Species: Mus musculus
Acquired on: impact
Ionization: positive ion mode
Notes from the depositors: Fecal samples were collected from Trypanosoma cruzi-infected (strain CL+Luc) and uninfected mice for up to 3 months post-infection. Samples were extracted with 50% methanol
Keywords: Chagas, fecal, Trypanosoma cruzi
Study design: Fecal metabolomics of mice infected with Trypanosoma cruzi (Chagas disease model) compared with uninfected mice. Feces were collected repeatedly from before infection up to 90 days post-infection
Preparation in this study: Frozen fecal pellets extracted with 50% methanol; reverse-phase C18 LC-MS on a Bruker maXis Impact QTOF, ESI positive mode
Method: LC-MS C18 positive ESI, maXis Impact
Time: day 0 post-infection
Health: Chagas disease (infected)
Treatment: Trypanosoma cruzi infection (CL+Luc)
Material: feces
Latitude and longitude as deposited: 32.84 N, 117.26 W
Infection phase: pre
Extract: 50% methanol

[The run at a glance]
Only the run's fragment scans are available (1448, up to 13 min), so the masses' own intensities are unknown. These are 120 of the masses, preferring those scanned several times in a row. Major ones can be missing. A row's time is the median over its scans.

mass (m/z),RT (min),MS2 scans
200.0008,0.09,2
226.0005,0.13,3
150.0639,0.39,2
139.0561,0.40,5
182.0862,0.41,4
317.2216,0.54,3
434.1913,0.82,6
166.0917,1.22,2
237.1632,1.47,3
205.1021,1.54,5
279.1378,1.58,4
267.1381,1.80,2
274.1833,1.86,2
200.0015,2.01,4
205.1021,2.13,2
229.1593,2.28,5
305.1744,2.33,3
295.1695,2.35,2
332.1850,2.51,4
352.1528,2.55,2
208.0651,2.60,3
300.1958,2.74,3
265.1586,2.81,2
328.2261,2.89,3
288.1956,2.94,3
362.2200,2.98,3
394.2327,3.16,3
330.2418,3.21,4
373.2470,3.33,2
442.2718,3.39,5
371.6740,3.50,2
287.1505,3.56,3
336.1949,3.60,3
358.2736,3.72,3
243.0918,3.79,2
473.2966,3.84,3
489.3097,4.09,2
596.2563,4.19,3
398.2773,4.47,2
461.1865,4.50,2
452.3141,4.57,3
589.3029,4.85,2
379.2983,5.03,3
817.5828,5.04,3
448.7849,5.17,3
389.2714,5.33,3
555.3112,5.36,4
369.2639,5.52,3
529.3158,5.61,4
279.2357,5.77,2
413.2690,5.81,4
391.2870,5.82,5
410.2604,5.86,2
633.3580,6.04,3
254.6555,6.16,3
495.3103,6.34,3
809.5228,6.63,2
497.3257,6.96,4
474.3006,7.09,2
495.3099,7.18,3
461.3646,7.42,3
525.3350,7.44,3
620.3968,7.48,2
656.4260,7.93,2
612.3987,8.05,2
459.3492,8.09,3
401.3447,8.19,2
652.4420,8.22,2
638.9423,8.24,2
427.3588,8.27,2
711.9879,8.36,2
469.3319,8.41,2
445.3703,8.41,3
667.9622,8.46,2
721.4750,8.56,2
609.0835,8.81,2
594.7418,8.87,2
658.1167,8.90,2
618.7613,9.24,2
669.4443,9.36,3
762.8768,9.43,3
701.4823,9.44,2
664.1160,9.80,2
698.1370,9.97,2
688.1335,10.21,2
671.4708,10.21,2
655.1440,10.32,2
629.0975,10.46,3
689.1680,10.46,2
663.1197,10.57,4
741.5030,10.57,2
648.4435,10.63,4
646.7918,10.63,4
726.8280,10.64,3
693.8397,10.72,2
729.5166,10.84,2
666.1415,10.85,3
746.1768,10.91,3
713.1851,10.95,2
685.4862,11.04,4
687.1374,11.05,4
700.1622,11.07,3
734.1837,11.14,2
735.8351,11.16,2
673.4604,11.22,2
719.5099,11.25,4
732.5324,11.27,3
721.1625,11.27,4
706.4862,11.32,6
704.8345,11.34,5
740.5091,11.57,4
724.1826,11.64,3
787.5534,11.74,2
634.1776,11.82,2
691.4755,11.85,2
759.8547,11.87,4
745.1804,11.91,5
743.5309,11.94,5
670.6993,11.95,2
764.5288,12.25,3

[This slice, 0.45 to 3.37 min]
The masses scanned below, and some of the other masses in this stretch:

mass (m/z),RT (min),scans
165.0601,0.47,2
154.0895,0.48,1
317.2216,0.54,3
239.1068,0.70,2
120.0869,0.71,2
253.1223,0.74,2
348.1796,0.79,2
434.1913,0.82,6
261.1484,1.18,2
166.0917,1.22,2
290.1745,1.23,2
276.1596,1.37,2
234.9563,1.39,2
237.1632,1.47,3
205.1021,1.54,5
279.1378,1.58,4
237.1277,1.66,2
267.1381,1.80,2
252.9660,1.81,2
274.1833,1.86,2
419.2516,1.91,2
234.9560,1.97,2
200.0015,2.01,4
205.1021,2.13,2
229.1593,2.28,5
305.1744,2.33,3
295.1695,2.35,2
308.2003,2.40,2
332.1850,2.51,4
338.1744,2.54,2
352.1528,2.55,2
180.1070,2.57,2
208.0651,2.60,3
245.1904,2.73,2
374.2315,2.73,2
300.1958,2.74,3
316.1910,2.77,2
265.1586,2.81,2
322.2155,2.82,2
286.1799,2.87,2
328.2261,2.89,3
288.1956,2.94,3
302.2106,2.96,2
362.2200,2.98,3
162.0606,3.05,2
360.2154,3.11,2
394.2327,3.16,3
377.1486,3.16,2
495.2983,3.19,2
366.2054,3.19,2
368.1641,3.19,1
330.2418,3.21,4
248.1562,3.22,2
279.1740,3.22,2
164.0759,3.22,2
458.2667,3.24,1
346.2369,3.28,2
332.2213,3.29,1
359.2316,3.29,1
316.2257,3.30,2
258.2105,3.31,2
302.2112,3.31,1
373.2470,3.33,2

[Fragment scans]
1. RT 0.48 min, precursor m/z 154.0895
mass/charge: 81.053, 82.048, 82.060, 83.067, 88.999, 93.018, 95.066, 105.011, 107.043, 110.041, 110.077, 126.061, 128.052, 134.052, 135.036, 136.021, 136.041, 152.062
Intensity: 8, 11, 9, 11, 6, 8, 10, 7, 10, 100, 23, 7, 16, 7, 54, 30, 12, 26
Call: Probably not a sample metabolite as such: calcium adduct ion, CaC7H16N+. Confidence 0.71.

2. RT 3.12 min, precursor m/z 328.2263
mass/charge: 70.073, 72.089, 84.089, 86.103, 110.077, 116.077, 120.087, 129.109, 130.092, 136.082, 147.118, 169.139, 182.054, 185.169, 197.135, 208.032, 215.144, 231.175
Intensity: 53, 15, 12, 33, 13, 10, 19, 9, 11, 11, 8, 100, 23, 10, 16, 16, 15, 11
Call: Ion formula probably C16H30N3O4+. This scan alone may not settle the call. Some main peaks are unassigned, so the spectrum may be mixed.

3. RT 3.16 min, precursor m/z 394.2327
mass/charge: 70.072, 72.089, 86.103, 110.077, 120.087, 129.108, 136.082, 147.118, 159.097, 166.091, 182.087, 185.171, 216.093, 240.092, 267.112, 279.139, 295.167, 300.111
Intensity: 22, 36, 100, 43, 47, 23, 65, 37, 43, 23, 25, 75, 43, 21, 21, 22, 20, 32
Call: Ion formula probably C20H32N3O5+. This scan alone may not settle the call.

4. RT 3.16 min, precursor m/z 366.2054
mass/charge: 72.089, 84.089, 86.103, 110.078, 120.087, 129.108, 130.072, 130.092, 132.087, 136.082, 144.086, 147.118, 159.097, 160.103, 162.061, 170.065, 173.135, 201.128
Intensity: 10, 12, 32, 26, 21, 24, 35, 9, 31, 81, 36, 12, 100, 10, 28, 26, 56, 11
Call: Ion formula probably C18H28N3O5+. This scan alone may not settle the call.

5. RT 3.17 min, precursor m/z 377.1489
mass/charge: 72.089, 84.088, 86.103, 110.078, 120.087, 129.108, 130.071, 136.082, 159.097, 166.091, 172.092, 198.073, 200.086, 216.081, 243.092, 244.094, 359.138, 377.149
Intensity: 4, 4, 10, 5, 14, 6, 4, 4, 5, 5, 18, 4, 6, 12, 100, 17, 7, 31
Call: Tentatively Riboflavin, Cc1cc2nc3c(=O)[nH]c(=O)nc-3n(CC(O)C(O)C(O)CO)c2cc1C (C17H20N4O6, [M+H]+). Confidence 0.51. Class: Pteridines and derivatives. This scan alone may not settle the call.
Peak formulas, by exact mass:
216.081 = C16H10N+
359.138 = C17H19N4O5+ (H2O lost)
377.149 = C17H21N4O6+ precursor
Possible structures for C17H20N4O6 [M+H]+ (probability):
Riboflavin, Cc1cc2nc3c(=O)[nH]c(=O)nc-3n(CC(O)C(O)C(O)CO)c2cc1C (51%)
Cc1ccc2c(nc3c(=O)[nH]c(=O)nc-3n2CC(O)C(O)C(O)CO)c1C (8%)
none of these (41%)

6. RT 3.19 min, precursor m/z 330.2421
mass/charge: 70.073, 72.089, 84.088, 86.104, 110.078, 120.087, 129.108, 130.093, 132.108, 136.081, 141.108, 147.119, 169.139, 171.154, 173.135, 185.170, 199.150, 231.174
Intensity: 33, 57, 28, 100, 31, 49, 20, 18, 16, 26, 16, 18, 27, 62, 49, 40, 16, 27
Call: Ion formula probably C16H32N3O4+. This scan alone may not settle the call. Some main peaks are unassigned, so the spectrum may be mixed.

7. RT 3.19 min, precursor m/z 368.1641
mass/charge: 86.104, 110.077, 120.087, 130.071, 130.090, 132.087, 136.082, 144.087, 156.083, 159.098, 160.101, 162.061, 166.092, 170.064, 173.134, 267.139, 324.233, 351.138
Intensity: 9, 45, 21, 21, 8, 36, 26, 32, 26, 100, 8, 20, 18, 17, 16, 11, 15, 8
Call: Ion formula probably C20H22N3O4+. Some main peaks are unassigned, so the spectrum may be mixed.

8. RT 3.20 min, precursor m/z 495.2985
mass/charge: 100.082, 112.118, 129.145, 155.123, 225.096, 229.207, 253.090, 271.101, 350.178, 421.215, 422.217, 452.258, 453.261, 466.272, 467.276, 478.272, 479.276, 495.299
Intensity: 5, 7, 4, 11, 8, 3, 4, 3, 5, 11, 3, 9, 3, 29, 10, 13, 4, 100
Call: Ion C28H39N4O4+, likely [M+H]+ of C28H38N4O4; structure open. Confidence 0.77. Class: Macrolactams.
Peak formulas, by exact mass:
350.178 = C22H24NO3+
421.215 = C25H29N2O4+ (C3H10N2 lost)
452.258 = C26H34N3O4+ (C2H5N lost)
466.272 = C27H36N3O4+ (CH3N lost)
478.272 = C28H36N3O4+ (NH3 lost)
495.299 = C28H39N4O4+ precursor
Possible structures for C28H38N4O4 [M+H]+ (probability):
O=C1CC2NCCCNCCCCN(CCCN1)C(=O)CCc1ccc(O)c(c1)Oc1ccc2cc1 (in silico) (17%)
none of these (83%)

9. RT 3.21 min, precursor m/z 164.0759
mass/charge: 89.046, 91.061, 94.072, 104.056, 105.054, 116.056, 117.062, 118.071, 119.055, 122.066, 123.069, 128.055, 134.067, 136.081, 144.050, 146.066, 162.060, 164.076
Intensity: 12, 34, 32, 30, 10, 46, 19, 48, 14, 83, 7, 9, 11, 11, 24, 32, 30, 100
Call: Ion formula probably C6H14NO2S+. This scan alone may not settle the call.

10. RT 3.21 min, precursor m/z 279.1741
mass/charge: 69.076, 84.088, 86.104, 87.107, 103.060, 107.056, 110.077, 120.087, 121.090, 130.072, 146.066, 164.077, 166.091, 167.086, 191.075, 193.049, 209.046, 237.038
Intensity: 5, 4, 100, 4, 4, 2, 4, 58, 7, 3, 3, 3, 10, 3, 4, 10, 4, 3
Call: Ion formula probably C15H23N2O3+. This scan alone may not settle the call. Some main peaks are unassigned, so the spectrum may be mixed.

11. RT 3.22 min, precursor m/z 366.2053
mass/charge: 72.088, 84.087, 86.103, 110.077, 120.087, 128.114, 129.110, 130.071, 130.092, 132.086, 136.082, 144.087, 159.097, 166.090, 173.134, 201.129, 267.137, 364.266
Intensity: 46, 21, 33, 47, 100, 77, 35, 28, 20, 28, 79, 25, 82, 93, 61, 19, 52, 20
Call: Ion formula probably C18H28N3O5+. Some main peaks are unassigned, so the spectrum may be mixed.

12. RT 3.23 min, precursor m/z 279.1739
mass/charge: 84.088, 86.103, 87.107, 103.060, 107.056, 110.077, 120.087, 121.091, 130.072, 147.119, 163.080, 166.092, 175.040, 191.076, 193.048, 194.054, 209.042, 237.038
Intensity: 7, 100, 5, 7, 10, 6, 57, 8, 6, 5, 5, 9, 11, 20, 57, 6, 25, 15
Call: Ion formula probably C15H23N2O3+. This scan alone may not settle the call. Some main peaks are unassigned, so the spectrum may be mixed.

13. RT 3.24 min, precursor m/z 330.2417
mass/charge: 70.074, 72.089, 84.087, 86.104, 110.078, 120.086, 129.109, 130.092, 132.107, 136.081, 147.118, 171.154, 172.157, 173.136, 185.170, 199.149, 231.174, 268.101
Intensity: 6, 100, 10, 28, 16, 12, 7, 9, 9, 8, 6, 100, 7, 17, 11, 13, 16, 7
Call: Ion formula probably C16H32N3O4+. Some main peaks are unassigned, so the spectrum may be mixed.

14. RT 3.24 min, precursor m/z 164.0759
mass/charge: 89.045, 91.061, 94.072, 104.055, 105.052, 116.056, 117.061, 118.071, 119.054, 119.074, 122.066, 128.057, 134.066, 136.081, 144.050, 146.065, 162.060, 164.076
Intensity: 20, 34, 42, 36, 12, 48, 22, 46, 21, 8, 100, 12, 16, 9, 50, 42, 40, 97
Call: Ion formula probably C6H14NO2S+. This scan alone may not settle the call. Some main peaks are unassigned, so the spectrum may be mixed.

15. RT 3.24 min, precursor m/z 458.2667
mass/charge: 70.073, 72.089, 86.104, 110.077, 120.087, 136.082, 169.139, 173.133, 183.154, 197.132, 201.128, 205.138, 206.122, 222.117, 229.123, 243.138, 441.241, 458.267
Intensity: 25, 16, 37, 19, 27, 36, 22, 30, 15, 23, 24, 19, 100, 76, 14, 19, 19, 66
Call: Composition C25H36N3O5+; not identified further. This scan alone may not settle the call.

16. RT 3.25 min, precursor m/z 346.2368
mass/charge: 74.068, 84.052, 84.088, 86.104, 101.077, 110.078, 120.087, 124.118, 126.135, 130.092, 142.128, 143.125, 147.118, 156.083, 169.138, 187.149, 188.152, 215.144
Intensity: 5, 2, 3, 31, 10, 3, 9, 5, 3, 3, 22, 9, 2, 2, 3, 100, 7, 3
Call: Ion C16H32N3O5+, likely [M+H]+ of C16H31N3O5; structure open. This scan alone may not settle the call. Confidence 0.72.
Peak formulas, by exact mass:
187.149 = C14H19+

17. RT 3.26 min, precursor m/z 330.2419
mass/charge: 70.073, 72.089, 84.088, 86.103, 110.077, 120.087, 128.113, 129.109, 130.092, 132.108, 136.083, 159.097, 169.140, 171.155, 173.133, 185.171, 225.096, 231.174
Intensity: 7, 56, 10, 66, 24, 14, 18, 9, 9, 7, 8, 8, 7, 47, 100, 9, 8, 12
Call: Ion formula probably C16H32N3O4+. Some main peaks are unassigned, so the spectrum may be mixed.

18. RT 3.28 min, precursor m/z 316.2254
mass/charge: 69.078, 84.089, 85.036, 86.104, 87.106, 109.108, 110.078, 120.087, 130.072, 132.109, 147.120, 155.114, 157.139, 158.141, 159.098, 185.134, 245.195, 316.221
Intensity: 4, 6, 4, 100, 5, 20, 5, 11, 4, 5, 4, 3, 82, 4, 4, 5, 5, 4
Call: Ion formula probably C15H30N3O4+. This scan alone may not settle the call. Some main peaks are unassigned, so the spectrum may be mixed.

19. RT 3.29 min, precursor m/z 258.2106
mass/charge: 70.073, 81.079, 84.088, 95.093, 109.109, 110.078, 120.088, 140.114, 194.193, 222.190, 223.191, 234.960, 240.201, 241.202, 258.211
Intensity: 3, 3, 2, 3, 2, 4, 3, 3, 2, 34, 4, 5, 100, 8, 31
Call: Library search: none. Formula: undetermined. Losses from the precursor: H2O to 240.201, 2 H2O to 222.190.

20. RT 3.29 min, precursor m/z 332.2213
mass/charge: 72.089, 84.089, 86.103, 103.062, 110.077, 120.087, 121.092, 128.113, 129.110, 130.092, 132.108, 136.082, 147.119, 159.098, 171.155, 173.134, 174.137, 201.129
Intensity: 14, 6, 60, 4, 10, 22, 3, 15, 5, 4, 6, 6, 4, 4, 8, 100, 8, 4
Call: Ion formula probably C15H30N3O5+. This scan alone may not settle the call.

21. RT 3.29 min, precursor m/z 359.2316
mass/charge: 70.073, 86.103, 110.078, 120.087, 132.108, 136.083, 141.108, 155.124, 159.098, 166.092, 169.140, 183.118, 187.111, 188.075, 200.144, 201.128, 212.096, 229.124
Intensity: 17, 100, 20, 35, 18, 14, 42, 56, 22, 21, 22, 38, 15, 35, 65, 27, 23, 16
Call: Ion formula probably C16H31N4O5+. This scan alone may not settle the call. Some main peaks are unassigned, so the spectrum may be mixed.

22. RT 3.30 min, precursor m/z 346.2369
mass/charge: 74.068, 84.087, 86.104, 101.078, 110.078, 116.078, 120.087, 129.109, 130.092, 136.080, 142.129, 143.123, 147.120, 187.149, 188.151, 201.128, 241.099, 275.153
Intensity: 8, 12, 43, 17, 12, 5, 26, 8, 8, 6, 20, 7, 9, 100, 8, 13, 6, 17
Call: Ion C16H32N3O5+, likely [M+H]+ of C16H31N3O5; structure open.

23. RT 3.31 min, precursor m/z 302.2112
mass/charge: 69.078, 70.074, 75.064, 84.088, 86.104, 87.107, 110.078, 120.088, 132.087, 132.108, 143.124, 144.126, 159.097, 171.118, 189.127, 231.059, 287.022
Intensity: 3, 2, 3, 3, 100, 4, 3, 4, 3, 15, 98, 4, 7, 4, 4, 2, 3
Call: Ion C14H28N3O4+, likely [M+H]+ of C14H27N3O4; structure open. Some main peaks are unassigned, so the spectrum may be mixed.

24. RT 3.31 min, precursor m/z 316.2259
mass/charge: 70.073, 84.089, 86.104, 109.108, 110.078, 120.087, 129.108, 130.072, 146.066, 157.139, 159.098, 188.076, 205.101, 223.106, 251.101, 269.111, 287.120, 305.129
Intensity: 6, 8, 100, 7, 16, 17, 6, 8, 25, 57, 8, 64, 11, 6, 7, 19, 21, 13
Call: Ion formula probably C15H30N3O4+. This scan alone may not settle the call. Some main peaks are unassigned, so the spectrum may be mixed.

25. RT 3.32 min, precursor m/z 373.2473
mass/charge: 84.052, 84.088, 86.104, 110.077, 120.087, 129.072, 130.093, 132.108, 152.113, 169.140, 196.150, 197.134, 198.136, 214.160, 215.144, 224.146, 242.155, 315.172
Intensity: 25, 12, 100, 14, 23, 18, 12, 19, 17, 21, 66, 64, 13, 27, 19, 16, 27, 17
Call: Ion formula probably C17H33N4O5+.

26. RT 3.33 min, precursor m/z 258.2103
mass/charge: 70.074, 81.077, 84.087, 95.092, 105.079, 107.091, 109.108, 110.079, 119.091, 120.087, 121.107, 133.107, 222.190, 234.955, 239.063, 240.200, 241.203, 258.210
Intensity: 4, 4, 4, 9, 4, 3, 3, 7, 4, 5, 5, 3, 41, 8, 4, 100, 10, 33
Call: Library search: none. Formula: undetermined. Losses from the precursor: H2O to 240.200, 2 H2O to 222.190.

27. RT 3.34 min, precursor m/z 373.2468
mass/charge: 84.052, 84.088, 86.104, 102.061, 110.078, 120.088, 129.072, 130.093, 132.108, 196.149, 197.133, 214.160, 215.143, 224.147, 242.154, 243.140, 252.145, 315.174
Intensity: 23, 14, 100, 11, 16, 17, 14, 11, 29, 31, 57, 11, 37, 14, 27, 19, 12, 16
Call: Ion C17H33N4O5+, likely [M+H]+ of C17H32N4O5; structure open.

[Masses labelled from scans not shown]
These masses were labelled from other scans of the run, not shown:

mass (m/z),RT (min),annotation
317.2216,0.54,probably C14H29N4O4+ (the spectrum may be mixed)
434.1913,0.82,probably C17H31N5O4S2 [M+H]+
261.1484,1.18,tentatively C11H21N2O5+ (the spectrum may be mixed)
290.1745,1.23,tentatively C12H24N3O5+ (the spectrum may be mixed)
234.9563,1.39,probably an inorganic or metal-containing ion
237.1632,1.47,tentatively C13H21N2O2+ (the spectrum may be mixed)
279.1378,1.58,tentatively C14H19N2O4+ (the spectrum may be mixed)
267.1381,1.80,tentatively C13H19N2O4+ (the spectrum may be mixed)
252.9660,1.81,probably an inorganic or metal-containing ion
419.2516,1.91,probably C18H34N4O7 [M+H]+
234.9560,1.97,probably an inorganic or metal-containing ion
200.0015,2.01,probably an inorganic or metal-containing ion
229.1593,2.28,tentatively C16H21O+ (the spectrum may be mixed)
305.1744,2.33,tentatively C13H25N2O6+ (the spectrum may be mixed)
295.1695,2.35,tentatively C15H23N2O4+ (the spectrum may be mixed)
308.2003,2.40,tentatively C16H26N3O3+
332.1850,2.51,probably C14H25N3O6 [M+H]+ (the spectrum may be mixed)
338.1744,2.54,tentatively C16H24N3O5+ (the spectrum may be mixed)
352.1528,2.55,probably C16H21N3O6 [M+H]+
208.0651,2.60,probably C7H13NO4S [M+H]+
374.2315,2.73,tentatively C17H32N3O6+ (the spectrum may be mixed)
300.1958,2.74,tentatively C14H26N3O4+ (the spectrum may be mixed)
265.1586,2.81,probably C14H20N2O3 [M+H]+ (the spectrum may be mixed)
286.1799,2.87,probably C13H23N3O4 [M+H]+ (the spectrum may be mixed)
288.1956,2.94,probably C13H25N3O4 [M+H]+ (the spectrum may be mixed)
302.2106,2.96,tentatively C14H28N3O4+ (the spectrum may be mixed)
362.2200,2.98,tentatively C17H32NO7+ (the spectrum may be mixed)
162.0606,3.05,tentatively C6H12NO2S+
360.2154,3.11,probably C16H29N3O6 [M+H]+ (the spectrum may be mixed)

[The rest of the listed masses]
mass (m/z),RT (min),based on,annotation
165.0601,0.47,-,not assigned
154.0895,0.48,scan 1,probably a calcium adduct ion
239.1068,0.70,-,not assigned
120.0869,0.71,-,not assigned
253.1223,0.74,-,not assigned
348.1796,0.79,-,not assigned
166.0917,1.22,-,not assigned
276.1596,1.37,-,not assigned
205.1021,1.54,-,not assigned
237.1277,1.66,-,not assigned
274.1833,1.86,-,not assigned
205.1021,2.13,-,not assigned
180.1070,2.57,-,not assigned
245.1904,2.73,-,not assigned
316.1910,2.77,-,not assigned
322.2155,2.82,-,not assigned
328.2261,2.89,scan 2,tentatively C16H30N3O4+ (the spectrum may be mixed)
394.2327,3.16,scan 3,tentatively C20H32N3O5+
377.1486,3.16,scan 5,"tentatively Riboflavin, C17H20N4O6 [M+H]+"
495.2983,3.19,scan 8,probably C28H38N4O4 [M+H]+
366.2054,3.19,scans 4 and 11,tentatively C18H28N3O5+
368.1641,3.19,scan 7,tentatively C20H22N3O4+ (the spectrum may be mixed)
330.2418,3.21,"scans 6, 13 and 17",tentatively C16H32N3O4+ (the spectrum may be mixed)
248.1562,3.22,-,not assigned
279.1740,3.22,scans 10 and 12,tentatively C15H23N2O3+ (the spectrum may be mixed)
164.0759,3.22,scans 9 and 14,tentatively C6H14NO2S+
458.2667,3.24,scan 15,probably C25H36N3O5+
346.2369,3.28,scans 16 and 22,probably C16H31N3O5 [M+H]+
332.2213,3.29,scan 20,tentatively C15H30N3O5+
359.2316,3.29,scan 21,tentatively C16H31N4O5+ (the spectrum may be mixed)
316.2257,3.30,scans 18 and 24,tentatively C15H30N3O4+ (the spectrum may be mixed)
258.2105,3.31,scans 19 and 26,not assigned
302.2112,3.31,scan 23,probably C14H27N3O4 [M+H]+ (the spectrum may be mixed)
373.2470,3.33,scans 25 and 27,probably C17H32N4O5 [M+H]+